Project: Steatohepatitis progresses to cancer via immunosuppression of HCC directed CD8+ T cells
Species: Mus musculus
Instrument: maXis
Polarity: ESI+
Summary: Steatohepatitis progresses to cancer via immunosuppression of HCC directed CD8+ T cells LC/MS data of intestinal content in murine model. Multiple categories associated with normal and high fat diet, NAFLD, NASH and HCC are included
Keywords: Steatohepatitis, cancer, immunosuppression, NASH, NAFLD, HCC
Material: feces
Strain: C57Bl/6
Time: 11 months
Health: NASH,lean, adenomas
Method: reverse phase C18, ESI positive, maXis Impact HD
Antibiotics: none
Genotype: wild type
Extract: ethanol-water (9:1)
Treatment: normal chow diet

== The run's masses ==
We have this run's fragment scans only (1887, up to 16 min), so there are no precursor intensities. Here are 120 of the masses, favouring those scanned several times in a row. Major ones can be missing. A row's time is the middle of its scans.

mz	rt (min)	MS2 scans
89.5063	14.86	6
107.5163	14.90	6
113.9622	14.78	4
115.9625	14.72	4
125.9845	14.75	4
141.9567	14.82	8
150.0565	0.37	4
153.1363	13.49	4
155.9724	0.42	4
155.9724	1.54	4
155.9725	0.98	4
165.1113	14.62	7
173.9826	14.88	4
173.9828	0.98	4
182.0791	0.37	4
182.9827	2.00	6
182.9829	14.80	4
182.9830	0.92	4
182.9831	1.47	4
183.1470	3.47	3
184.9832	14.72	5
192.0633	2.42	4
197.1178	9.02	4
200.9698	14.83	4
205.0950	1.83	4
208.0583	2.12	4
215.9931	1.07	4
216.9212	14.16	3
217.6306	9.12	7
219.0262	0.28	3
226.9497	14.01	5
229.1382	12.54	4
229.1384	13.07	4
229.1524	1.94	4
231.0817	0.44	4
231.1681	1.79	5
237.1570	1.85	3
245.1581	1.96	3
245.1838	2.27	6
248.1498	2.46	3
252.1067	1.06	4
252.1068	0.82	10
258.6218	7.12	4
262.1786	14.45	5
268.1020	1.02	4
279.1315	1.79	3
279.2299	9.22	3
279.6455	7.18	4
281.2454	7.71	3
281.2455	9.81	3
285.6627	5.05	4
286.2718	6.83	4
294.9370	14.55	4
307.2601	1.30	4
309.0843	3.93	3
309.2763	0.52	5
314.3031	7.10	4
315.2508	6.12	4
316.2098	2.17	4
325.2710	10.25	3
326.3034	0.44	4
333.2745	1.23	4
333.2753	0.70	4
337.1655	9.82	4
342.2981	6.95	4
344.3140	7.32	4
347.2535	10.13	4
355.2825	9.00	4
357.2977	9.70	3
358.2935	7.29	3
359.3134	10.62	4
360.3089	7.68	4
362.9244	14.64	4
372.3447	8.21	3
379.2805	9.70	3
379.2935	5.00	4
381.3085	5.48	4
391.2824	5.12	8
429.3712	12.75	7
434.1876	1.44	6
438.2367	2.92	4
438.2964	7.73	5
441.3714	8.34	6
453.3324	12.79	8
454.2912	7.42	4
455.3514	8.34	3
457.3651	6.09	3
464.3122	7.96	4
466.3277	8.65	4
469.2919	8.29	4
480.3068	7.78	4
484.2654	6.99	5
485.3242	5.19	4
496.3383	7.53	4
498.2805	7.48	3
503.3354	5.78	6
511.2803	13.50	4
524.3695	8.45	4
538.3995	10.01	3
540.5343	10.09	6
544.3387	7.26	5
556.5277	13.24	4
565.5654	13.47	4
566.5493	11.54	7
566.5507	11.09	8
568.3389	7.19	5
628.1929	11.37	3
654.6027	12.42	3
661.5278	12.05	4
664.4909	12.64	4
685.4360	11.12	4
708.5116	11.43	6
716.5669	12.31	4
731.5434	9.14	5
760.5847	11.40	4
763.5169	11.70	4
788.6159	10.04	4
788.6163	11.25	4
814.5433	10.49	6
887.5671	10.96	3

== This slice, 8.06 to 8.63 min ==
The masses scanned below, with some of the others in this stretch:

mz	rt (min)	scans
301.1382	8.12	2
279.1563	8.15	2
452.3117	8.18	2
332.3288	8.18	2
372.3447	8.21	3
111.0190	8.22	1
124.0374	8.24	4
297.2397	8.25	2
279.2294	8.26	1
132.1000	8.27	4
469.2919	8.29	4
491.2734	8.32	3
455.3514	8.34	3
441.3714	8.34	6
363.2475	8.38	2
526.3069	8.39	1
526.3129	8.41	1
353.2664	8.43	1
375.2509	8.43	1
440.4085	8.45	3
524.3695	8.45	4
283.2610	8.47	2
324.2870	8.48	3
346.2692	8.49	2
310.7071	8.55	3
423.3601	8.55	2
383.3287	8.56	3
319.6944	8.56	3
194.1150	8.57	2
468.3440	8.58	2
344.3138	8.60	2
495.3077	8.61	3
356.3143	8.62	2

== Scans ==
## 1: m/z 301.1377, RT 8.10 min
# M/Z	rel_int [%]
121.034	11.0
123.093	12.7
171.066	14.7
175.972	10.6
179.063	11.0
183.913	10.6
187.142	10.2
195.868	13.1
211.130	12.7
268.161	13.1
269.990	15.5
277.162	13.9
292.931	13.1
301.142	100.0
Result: Ion formula probably C16H22NaO4+. Another ion of the same compound would help confirm this.

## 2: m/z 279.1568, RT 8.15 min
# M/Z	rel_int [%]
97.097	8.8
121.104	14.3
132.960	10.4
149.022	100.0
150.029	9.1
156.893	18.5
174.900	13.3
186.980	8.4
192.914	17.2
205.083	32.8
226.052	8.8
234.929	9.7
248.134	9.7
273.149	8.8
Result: [M+H]+ of C16H22O4; a weak lead is Dibutyl phthalate, CCCCOC(=O)c1ccccc1C(=O)OCCCC or something close to it. Much of the strong signal is not assigned to this ion.

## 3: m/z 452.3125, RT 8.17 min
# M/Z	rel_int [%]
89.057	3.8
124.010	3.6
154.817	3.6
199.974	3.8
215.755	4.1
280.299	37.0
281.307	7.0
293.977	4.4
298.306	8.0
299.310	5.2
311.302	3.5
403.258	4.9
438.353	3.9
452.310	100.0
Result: Tentatively the lipid LPE O-17:1 (C22H46NO6P, [M+H]+). This scan alone may not settle the call. Estimated probability 0.69.
Peaks:
m/z 452.310 C22H47NO6P+ (precursor)
m/z 403.258 C21H40O5P+
m/z 280.299 C19H38N+

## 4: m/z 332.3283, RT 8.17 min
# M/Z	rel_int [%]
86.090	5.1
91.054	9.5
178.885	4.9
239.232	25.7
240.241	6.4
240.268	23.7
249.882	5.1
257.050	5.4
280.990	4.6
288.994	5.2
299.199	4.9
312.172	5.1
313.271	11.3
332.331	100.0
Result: Composition C23H42N+; not identified further. This scan alone may not settle the call.

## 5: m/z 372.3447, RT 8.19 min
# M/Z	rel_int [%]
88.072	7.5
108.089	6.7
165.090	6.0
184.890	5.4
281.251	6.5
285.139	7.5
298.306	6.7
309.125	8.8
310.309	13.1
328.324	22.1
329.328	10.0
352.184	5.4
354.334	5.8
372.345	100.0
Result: Composition C22H46NO3+; not identified further. This scan alone may not settle the call.

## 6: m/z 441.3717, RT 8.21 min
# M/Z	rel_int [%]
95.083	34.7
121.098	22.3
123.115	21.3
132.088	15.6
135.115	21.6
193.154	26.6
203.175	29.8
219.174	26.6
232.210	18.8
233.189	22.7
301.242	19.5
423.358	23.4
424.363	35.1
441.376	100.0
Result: Ion formula probably C30H49O2+. Much of the strong signal is not assigned to this ion.

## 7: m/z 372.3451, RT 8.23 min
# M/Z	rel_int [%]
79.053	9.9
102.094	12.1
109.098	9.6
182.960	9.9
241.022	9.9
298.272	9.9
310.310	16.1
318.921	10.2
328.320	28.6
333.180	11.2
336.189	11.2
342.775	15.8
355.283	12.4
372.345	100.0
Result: Composition C22H46NO3+; not identified further. This scan alone may not settle the call.

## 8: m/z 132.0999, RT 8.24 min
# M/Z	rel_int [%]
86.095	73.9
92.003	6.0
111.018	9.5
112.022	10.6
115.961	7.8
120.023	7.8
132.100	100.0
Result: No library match. Formula: undetermined. Precursor loses CH2O2 to 86.095. By mass alone: 86.095 C5H12N+.

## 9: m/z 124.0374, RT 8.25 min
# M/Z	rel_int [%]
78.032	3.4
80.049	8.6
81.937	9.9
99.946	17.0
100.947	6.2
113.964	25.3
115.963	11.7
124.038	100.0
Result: Likely inorganic or metal-containing ion. This scan alone may not settle the call. Estimated probability 0.66.

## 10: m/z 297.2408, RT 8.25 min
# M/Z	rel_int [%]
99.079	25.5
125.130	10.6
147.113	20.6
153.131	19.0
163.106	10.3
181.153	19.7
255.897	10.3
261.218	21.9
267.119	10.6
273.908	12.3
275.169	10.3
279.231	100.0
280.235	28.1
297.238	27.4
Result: Ion formula probably C18H33O3+.

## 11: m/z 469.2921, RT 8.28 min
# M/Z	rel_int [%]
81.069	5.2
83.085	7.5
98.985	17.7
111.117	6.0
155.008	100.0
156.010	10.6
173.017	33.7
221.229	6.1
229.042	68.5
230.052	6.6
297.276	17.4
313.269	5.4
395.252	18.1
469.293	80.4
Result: Composition C22H46O8P+; not identified further.

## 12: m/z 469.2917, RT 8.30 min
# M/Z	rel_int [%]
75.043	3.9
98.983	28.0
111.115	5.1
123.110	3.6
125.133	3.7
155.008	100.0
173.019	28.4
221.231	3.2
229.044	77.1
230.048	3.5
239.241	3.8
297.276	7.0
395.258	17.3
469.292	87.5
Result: Ion formula probably C22H46O8P+. This scan alone may not settle the call. Much of the strong signal is not assigned to this ion.

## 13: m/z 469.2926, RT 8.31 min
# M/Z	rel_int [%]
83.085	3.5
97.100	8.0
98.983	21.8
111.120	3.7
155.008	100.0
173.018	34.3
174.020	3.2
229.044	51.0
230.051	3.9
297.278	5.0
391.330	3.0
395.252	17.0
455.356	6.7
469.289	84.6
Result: Ion formula probably C22H46O8P+. This scan alone may not settle the call. Much of the strong signal is not assigned to this ion.

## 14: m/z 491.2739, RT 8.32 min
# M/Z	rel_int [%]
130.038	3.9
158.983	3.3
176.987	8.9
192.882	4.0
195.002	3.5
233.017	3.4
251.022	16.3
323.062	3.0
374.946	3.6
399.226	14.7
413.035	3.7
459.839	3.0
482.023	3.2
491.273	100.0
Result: Ion formula probably C22H45NaO8P+. This scan alone may not settle the call.

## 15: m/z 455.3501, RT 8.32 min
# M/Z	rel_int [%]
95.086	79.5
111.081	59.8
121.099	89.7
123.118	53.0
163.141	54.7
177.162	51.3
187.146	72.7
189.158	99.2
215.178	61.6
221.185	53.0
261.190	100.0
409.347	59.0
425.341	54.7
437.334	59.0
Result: Ion formula probably C30H47O3+.

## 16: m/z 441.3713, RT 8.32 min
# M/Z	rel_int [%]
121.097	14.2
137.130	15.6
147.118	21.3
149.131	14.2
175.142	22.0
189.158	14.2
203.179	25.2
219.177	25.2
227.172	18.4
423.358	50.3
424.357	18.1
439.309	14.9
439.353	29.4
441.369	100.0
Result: Ion formula probably C30H49O2+.

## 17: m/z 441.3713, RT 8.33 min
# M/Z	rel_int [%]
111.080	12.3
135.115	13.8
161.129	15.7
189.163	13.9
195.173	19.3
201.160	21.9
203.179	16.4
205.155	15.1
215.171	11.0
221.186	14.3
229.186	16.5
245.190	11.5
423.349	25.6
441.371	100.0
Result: Ion formula probably C30H49O2+.

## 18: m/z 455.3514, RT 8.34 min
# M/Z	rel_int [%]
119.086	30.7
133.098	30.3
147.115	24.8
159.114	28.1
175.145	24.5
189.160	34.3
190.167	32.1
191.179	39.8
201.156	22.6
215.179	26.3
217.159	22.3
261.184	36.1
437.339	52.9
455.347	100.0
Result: Composition C30H47O3+; not identified further. Much of the strong signal is not assigned to this ion.

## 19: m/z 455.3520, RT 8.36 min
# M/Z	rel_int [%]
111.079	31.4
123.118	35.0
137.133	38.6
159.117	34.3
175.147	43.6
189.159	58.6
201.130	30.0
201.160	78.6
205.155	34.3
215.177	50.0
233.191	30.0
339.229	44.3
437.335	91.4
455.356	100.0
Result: Composition C30H47O3+; not identified further. Much of the strong signal is not assigned to this ion.

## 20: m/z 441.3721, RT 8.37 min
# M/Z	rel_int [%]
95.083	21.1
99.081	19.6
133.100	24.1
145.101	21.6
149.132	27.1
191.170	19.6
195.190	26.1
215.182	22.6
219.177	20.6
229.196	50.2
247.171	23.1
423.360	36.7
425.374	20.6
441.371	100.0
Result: Composition C30H49O2+; not identified further.

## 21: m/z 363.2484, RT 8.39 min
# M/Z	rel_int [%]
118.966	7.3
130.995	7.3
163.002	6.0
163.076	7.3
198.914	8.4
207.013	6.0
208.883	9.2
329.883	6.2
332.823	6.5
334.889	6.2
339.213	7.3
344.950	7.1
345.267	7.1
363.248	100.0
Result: Ion formula probably C20H36NaO4+. This scan alone may not settle the call.

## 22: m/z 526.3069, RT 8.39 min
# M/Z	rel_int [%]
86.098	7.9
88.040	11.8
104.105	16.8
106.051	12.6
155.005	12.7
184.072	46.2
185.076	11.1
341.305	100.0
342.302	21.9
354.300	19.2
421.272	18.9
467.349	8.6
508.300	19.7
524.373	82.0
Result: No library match. Formula: undetermined. Precursor loses H2O to 508.300. By mass alone: 104.105 C5H14NO+, 88.040 C3H6NO2+.

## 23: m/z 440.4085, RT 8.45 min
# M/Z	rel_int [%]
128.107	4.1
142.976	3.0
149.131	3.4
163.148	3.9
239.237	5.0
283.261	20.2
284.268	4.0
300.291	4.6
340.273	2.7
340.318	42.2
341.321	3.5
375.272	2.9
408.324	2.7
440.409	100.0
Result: Ion formula probably C27H54NO3+. This scan alone may not settle the call. Estimated probability 0.79.
Peaks:
m/z 440.409 C27H54NO3+ (precursor)
m/z 340.318 C21H42NO2+
m/z 300.291 C18H38NO2+
m/z 283.261 C18H35O2+
m/z 239.237 C16H31O+
m/z 163.148 C12H19+
m/z 149.131 C11H17+
m/z 128.107 C7H14NO+

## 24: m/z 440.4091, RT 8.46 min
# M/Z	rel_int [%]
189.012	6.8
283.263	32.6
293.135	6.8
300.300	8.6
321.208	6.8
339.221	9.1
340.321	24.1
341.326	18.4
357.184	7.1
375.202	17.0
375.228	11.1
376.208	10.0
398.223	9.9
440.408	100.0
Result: Ion formula probably C27H54NO3+. This scan alone may not settle the call.

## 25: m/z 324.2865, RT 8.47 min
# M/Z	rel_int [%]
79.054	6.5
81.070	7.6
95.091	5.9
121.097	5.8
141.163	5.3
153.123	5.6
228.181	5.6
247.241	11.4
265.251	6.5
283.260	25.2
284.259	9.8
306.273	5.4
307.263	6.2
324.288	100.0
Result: Composition C20H38NO2+; not identified further. This scan alone may not settle the call.

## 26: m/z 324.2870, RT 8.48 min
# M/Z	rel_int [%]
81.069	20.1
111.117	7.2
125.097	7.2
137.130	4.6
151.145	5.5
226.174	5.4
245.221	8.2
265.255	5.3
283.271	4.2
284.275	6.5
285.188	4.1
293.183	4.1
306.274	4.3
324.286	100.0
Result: Ion formula probably C20H38NO2+. This scan alone may not settle the call.

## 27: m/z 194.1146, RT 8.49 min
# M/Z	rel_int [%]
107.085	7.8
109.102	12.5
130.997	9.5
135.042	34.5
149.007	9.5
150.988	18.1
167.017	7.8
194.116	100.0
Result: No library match. Formula: undetermined. Precursor loses C3H9N to 135.042. By mass alone: 109.102 C8H13+.

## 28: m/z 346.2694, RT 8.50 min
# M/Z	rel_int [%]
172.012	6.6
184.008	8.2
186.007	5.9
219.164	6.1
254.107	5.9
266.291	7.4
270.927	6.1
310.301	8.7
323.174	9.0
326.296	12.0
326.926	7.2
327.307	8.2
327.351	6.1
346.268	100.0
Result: Ion formula probably C20H37NNaO2+. This scan alone may not settle the call.

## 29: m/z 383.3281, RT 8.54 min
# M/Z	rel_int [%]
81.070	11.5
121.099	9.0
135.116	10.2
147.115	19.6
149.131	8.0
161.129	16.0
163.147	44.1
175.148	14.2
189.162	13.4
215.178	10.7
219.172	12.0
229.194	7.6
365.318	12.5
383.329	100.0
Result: Composition C27H43O+; not identified further. Estimated probability 1.00.
Peaks:
m/z 383.329 C27H43O+ (precursor)
m/z 365.318 C27H41+ loss of H2O
m/z 229.194 C17H25+
m/z 219.172 C15H23O+
m/z 215.178 C16H23+
m/z 189.162 C14H21+
m/z 175.148 C13H19+
m/z 163.147 C12H19+
m/z 147.115 C11H15+
m/z 135.116 C10H15+
m/z 81.070 C6H9+

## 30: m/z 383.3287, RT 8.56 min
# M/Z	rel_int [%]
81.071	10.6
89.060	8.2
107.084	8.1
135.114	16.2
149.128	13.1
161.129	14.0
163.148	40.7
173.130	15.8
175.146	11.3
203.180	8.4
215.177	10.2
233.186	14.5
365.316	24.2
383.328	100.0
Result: Ion formula probably C27H43O+.

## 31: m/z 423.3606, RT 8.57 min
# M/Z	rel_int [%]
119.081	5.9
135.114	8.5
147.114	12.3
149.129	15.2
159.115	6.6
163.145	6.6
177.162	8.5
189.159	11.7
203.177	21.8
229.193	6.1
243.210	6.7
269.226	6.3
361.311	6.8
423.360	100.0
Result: Composition C30H47O+; not identified further. This scan alone may not settle the call.

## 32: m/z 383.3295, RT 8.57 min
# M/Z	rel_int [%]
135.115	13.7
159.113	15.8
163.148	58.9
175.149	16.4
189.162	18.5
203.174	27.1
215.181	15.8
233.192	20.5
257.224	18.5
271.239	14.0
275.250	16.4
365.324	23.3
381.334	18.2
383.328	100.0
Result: Ion formula probably C27H43O+.

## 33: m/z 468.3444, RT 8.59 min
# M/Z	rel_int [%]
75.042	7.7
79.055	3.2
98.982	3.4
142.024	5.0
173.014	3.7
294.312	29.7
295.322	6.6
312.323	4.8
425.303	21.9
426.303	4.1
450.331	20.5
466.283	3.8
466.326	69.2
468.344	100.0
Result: Composition C23H51NO6P+; not identified further.

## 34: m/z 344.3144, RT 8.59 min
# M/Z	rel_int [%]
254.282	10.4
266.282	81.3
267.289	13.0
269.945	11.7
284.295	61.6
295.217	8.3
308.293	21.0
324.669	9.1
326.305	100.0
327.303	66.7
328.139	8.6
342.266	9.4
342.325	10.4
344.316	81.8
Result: Tentatively the lipid Cer 20:0;O2 (C20H41NO3, [M+H]+). This scan alone may not settle the call. Estimated probability 0.54.
Peaks:
m/z 344.316 C20H42NO3+ (precursor)
m/z 326.305 C20H40NO2+ loss of H2O
m/z 308.293 C20H38NO+ loss of 2 H2O
m/z 284.295 C18H38NO+ loss of C2H4O2
m/z 266.282 C18H36N+ loss of C2H6O3
m/z 254.282 C17H36N+ loss of C3H6O3

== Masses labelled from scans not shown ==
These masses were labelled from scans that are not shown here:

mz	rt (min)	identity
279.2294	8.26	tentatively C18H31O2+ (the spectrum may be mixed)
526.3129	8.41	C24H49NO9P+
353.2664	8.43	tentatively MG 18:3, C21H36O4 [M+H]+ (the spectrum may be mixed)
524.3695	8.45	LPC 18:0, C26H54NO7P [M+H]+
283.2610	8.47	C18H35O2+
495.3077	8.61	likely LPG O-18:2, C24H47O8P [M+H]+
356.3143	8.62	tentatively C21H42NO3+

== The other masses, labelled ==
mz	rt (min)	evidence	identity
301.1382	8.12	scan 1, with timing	probably [M+Na]+ of the molecule that gives 279.1563 (tentatively Dibutyl phthalate or an isomer), usually a lab contaminant
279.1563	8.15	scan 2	tentatively Dibutyl phthalate or an isomer, C16H22O4 [M+H]+ (the spectrum may be mixed), usually a lab contaminant
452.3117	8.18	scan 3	tentatively LPE O-17:1, C22H46NO6P [M+H]+
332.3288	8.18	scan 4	probably C23H42N+
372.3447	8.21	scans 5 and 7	probably C22H46NO3+
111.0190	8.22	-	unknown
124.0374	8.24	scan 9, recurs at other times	probably an inorganic or metal-containing ion (perhaps background, or a peak's tail)
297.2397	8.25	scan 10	tentatively C18H33O3+
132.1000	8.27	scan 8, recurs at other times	unknown (perhaps background, or a peak's tail)
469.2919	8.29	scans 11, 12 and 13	probably C22H46O8P+
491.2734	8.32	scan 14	tentatively C22H45NaO8P+
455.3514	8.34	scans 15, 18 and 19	tentatively C30H47O3+
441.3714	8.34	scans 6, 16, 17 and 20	tentatively C30H49O2+ (the spectrum may be mixed)
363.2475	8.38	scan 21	tentatively C20H36NaO4+
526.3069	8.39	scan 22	unknown
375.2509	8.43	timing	probably [M+Na]+ of the molecule that gives 353.2664 (tentatively MG 18:3)
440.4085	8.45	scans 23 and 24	tentatively C27H54NO3+
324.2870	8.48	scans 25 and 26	probably C20H38NO2+
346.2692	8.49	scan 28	tentatively C20H37NNaO2+
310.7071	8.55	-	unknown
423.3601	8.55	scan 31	probably C30H47O+
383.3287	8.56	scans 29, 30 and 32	C27H43O+
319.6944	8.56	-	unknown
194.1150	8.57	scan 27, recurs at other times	unknown (perhaps background, or a peak's tail)
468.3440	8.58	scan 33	probably C23H51NO6P+
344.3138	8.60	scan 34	tentatively Cer 20:0;O2, C20H41NO3 [M+H]+

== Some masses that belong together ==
- At 8.15 min, 2 masses probably come from one molecule, tentatively Dibutyl phthalate or an isomer (C16H22O4), usually a lab contaminant: 279.1563 [M+H]+ and 301.1382 [M+Na]+.
- At 8.43 min, 2 masses probably come from one molecule, tentatively MG 18:3 (C21H36O4): 353.2664 [M+H]+ and 375.2509 [M+Na]+.